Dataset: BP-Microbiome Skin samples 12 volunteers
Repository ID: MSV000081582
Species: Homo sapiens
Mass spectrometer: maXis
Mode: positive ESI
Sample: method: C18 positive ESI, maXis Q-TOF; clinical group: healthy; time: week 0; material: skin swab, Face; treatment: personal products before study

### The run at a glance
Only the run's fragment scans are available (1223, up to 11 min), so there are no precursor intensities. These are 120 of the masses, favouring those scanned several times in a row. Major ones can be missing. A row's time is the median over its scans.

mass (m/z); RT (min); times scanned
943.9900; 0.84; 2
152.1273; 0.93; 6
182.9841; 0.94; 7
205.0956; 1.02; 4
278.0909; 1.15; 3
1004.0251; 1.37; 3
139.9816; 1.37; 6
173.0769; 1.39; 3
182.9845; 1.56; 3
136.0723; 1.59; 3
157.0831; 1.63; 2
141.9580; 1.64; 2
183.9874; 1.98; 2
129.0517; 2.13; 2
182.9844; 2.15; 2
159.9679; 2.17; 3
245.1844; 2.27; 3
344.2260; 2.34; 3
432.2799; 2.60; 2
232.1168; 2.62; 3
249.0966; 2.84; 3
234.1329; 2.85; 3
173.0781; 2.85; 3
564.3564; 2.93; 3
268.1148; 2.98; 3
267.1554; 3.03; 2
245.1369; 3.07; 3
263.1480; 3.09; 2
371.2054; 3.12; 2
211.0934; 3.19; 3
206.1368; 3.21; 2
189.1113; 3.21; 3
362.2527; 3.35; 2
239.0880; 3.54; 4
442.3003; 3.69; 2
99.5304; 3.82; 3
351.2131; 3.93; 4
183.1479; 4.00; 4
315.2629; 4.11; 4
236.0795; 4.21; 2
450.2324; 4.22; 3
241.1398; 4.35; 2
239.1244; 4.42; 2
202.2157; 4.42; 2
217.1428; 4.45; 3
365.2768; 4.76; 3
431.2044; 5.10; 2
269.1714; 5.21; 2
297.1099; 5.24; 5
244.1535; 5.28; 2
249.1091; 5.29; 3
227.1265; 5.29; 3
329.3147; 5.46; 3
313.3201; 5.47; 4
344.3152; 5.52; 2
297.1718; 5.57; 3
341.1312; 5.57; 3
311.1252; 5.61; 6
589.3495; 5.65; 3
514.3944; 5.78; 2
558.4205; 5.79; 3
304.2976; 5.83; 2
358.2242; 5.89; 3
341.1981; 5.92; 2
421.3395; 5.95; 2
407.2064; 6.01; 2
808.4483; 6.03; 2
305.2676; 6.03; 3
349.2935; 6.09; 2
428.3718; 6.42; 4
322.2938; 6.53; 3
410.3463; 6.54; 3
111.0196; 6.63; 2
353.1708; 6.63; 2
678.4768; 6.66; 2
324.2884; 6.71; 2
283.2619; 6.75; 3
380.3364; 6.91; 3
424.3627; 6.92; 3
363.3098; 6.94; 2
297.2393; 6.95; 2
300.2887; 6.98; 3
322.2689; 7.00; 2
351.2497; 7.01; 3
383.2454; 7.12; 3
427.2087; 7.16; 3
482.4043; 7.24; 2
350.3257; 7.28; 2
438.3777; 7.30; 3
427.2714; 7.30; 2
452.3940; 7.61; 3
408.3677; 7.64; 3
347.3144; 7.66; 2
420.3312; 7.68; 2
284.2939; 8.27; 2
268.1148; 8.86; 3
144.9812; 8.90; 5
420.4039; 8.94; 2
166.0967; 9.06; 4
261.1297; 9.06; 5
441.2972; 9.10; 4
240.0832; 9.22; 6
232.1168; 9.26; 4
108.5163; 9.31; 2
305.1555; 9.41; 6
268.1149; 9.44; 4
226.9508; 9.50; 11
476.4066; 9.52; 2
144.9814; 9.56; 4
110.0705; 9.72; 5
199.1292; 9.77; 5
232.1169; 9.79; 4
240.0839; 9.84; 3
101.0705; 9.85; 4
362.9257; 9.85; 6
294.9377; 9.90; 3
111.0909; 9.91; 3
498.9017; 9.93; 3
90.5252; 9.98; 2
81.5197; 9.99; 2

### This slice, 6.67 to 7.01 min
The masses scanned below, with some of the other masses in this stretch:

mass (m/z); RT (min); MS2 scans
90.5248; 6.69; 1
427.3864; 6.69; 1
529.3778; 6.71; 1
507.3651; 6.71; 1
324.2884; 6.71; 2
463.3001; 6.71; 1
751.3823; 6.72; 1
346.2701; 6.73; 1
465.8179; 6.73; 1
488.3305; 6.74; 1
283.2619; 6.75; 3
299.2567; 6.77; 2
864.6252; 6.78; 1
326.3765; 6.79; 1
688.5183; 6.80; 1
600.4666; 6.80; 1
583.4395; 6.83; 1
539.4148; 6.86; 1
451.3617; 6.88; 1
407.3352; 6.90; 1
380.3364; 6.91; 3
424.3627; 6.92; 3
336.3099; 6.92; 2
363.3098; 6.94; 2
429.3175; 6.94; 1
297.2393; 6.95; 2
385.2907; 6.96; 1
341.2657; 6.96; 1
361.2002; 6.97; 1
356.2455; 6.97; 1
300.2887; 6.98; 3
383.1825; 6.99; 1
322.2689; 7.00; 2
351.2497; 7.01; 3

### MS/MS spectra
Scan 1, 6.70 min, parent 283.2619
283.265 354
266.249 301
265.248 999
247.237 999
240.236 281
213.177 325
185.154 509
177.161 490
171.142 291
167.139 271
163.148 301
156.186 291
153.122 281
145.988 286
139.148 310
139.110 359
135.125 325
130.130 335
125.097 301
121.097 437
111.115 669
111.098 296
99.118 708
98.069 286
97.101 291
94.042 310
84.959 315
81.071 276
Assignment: Ion formula probably C18H35O2+. Much of the strong signal is not assigned to this ion.

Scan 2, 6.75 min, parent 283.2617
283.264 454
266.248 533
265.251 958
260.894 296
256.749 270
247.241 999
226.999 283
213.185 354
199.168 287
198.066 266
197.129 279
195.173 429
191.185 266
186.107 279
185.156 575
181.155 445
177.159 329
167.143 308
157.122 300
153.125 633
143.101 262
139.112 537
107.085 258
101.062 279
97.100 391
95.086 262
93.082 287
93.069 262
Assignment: The ion is C18H35O2+. Much of the strong signal is not assigned to this ion.

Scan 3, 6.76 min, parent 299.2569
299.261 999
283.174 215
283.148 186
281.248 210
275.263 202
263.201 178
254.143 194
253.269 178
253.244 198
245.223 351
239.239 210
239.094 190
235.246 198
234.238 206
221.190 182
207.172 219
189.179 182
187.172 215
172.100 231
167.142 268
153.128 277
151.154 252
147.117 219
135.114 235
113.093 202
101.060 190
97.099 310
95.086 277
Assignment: Ion formula probably C18H35O3+. Much of the strong signal is not assigned to this ion.

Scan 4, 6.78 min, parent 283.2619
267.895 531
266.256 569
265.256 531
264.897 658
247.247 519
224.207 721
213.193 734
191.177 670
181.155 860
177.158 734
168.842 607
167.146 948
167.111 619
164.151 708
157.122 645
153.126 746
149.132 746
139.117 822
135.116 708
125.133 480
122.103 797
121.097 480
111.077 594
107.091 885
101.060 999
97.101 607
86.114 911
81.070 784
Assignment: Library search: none. No confident formula. By mass alone: 125.133 C9H17+, 97.101 C7H13+, 81.070 C6H9+.

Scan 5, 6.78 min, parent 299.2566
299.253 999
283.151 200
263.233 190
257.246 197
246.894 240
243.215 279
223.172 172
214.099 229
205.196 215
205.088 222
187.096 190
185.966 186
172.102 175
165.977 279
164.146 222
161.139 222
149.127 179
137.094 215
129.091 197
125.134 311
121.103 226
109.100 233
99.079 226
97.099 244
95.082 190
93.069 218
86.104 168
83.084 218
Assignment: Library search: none. No confident formula. Precursor loses 2 H2O to 263.233, C2H2O to 257.246. By mass alone: 161.139 C6H17N4O+.

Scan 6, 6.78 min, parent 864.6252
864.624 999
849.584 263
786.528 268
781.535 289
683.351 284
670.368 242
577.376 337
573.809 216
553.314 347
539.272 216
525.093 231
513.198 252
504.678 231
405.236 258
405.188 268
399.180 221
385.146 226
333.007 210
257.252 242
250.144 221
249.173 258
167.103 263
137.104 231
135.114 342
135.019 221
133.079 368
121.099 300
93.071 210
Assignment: Ion formula probably C42H90NO16+. This scan alone may not settle the call. Much of the strong signal is not assigned to this ion.

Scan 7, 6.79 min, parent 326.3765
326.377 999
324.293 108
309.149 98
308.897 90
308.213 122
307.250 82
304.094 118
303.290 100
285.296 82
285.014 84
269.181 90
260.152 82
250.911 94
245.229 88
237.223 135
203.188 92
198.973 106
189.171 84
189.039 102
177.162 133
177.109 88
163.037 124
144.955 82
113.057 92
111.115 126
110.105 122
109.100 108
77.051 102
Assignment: Ion formula probably C22H48N+. This scan alone may not settle the call.

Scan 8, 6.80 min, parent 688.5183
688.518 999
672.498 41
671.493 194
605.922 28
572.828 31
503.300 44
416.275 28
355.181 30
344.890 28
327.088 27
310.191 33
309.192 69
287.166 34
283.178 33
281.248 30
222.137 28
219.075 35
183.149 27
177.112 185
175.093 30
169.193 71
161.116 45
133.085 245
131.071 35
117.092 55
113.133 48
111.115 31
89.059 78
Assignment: Likely formula C34H70O12 ([M+NH4]+, ion C34H74NO12+). Estimated probability 0.83. Likely class: Organooxygen compounds.
Chance of each structure for C34H70O12 [M+NH4]+: CCCCCCCCCCCCOCCOCCOCCOCCOCCOCCOCCOCCOCCOCCOCCO, p=0.38; CCCCCCCCCOCCOCCOCCOCCOCCOCCOCCOCCOCCOCCOCCOCCC, p=0.11; CCCCCCCCOCCOCCOCCOCCOCCOCCOCCOCCOCCOCCOCCOCCCC, p=0.04; CCCCCCCOCCOCCOCCOCCOCCOCCOCCOCCOCCOCCOCCOCCCCC, p=0.03; other, p=0.44
Peak assignments: m/z 89.059 C4H9O2+; m/z 113.133 C8H17+; m/z 117.092 C6H13O2+; m/z 131.071 C6H11O3+; m/z 133.085 C6H13O3+; m/z 161.116 C8H17O3+; m/z 177.112 C8H17O4+; m/z 281.248 C18H33O2+; m/z 309.192 C14H29O7+; m/z 671.493 C34H71O12+ (loss of NH3); m/z 688.518 C34H74NO12+ (precursor)

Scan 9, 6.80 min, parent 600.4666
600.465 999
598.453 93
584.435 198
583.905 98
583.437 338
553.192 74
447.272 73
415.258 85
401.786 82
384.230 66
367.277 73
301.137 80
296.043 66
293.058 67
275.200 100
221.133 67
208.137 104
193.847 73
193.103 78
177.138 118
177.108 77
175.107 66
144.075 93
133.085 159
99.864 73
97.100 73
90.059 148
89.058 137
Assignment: Ion formula probably C30H66NO10+.

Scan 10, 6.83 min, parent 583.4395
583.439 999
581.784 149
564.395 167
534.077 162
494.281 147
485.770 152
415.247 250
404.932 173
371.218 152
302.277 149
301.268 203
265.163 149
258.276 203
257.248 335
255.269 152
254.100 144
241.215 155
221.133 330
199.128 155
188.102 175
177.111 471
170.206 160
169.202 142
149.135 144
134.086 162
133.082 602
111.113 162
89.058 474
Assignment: The ion is C30H63O10+. Much of the strong signal is not assigned to this ion.

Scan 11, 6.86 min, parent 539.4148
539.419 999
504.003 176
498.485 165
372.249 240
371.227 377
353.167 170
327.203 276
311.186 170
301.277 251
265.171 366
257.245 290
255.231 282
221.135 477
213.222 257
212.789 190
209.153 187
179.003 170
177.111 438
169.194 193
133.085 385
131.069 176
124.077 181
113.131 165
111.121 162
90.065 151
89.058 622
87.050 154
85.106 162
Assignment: Likely formula C28H58O9 ([M+H]+, ion C28H59O9+). Much of the strong signal is not assigned to this ion.

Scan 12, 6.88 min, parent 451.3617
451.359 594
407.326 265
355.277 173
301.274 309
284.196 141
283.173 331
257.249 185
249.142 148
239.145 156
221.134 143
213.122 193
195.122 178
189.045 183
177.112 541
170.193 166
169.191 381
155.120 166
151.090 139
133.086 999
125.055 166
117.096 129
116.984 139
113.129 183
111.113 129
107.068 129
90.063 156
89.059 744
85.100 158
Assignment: Likely formula C24H50O7 ([M+H]+, ion C24H51O7+).

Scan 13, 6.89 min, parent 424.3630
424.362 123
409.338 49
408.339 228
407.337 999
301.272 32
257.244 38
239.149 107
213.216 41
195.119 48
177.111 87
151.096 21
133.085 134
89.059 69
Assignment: Tentatively Laureth-5, CCCCCCCCCCCCOCCOCCOCCOCCOCCO or a related isomer (C22H46O6, [M+NH4]+). Estimated probability 0.63. Likely class: Organooxygen compounds.
Peak assignments: m/z 239.149 C10H23O6+ (loss of C12H27N); m/z 407.337 C22H47O6+ (loss of NH3); m/z 424.362 C22H50NO6+ (precursor)

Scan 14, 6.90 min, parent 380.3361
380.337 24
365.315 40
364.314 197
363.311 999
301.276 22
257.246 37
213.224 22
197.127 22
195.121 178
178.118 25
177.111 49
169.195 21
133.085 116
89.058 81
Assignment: Likely 3,6,9,12-Tetraoxatetracosan-1-ol, CCCCCCCCCCCCOCCOCCOCCOCCO or a close isomer (C20H42O5, [M+NH4]+). Estimated probability 0.84. Likely class: Organooxygen compounds.
Peak assignments: m/z 195.121 C8H19O5+ (loss of C12H27N); m/z 363.311 C20H43O5+ (loss of NH3); m/z 380.337 C20H46NO5+ (precursor)

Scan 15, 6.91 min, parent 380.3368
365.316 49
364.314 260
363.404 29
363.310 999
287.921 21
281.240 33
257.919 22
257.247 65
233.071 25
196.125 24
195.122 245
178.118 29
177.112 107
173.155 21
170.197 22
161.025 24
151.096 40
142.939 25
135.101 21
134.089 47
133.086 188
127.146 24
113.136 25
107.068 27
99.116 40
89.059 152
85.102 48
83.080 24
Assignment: Likely 3,6,9,12-Tetraoxatetracosan-1-ol, CCCCCCCCCCCCOCCOCCOCCOCCO or a close isomer (C20H42O5, [M+NH4]+). Estimated probability 0.82. Likely class: Organooxygen compounds.
Peak assignments: m/z 85.102 C6H13+; m/z 99.116 C7H15+; m/z 151.096 C6H15O4+; m/z 195.122 C8H19O5+ (loss of C12H27N); m/z 363.310 C20H43O5+ (loss of NH3)

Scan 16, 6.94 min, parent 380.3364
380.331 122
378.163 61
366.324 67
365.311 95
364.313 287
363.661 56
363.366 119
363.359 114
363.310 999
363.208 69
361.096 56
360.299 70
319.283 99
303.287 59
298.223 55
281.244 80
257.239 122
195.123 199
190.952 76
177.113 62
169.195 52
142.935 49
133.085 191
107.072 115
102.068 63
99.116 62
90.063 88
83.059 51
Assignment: Likely 3,6,9,12-Tetraoxatetracosan-1-ol, CCCCCCCCCCCCOCCOCCOCCOCCO or a close isomer (C20H42O5, [M+NH4]+). Estimated probability 0.83.
Peak assignments: m/z 99.116 C7H15+; m/z 169.195 C12H25+; m/z 195.123 C8H19O5+ (loss of C12H27N); m/z 303.287 C18H39O3+ (loss of C2H7NO2); m/z 319.283 C18H39O4+ (loss of C2H7NO); m/z 363.310 C20H43O5+ (loss of NH3)

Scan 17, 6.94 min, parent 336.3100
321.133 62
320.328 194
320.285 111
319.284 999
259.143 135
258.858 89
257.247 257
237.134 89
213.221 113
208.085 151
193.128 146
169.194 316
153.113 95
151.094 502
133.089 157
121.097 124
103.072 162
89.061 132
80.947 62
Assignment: Ion formula probably C18H42NO4+. This scan alone may not settle the call.

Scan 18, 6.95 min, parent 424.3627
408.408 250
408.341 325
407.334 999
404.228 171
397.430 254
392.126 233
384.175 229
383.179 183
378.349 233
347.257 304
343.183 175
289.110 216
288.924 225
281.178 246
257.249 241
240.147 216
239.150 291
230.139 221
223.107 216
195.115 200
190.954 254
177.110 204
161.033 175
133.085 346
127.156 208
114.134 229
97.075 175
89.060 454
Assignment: Likely Laureth-5, CCCCCCCCCCCCOCCOCCOCCOCCOCCO or a close isomer (C22H46O6, [M+NH4]+). Much of the strong signal is not assigned to this ion.

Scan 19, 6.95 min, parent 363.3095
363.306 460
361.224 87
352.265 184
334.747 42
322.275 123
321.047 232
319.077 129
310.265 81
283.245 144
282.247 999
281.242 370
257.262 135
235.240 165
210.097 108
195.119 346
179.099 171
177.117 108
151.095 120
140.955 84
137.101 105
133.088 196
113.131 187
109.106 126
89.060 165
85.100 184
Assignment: Comes out with scan 14, and together they fit one molecule, C20H42O5, as [M+NH4]+ there and [M+H]+ here. The ion is then C20H43O5+.

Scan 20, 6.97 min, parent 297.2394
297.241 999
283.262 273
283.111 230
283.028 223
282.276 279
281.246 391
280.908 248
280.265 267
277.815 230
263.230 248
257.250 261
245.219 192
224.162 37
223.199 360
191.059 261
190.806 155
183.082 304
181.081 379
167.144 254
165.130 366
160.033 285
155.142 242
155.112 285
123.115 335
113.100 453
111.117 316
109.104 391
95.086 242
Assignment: The ion is C16H34NaO3+. This ion alone may not settle the call. Much of the strong signal is not assigned to this ion.

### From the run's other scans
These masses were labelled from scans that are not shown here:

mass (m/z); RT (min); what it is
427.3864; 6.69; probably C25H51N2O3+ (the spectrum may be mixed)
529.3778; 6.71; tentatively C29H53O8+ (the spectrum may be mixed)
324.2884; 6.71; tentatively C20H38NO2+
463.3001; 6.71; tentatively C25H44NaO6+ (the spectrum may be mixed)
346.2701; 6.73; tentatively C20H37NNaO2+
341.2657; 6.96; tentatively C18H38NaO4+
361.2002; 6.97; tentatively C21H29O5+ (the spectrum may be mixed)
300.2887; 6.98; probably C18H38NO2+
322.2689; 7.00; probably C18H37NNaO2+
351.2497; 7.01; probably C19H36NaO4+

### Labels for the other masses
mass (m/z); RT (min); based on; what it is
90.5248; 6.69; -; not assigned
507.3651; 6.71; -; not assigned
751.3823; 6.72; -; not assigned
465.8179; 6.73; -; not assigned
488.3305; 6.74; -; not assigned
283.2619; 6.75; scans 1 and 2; tentatively C18H35O2+ (the spectrum may be mixed)
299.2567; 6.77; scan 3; tentatively C18H35O3+ (the spectrum may be mixed)
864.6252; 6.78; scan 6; tentatively C42H90NO16+ (the spectrum may be mixed)
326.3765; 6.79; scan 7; tentatively C22H48N+
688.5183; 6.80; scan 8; probably C34H70O12 [M+NH4]+
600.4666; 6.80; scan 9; tentatively C30H66NO10+
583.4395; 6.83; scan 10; probably C30H63O10+ (the spectrum may be mixed)
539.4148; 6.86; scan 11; probably C28H58O9 [M+H]+ (the spectrum may be mixed)
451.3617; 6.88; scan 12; probably C24H50O7 [M+H]+
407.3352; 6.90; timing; probably [M+H]+ of the molecule that gives 424.3627 (likely Laureth-5 or an isomer), usually a lab contaminant
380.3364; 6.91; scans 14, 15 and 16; likely 3,6,9,12-Tetraoxatetracosan-1-ol or an isomer, C20H42O5 [M+NH4]+, usually a lab contaminant
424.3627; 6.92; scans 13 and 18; likely Laureth-5 or an isomer, C22H46O6 [M+NH4]+ (the spectrum may be mixed), usually a lab contaminant
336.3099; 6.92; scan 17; tentatively C18H42NO4+
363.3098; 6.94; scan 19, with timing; probably [M+H]+ of the molecule that gives 380.3364 (likely 3,6,9,12-Tetraoxatetracosan-1-ol or an isomer), usually a lab contaminant
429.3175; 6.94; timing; probably [M+Na]+ of the molecule that gives 424.3627 (likely Laureth-5 or an isomer), usually a lab contaminant
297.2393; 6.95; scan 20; probably C16H34NaO3+ (the spectrum may be mixed)
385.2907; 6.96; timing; probably [M+Na]+ of the molecule that gives 380.3364 (likely 3,6,9,12-Tetraoxatetracosan-1-ol or an isomer), usually a lab contaminant
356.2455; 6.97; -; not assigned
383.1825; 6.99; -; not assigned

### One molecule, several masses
- At 6.91 min, 3 masses probably come from one molecule, likely 3,6,9,12-Tetraoxatetracosan-1-ol or an isomer (C20H42O5), usually a lab contaminant: 380.3364 [M+NH4]+, 363.3098 [M+H]+ and 385.2907 [M+Na]+.
- At 6.92 min, 3 masses probably come from one molecule, likely Laureth-5 or an isomer (C22H46O6), usually a lab contaminant: 424.3627 [M+NH4]+, 407.3352 [M+H]+ and 429.3175 [M+Na]+.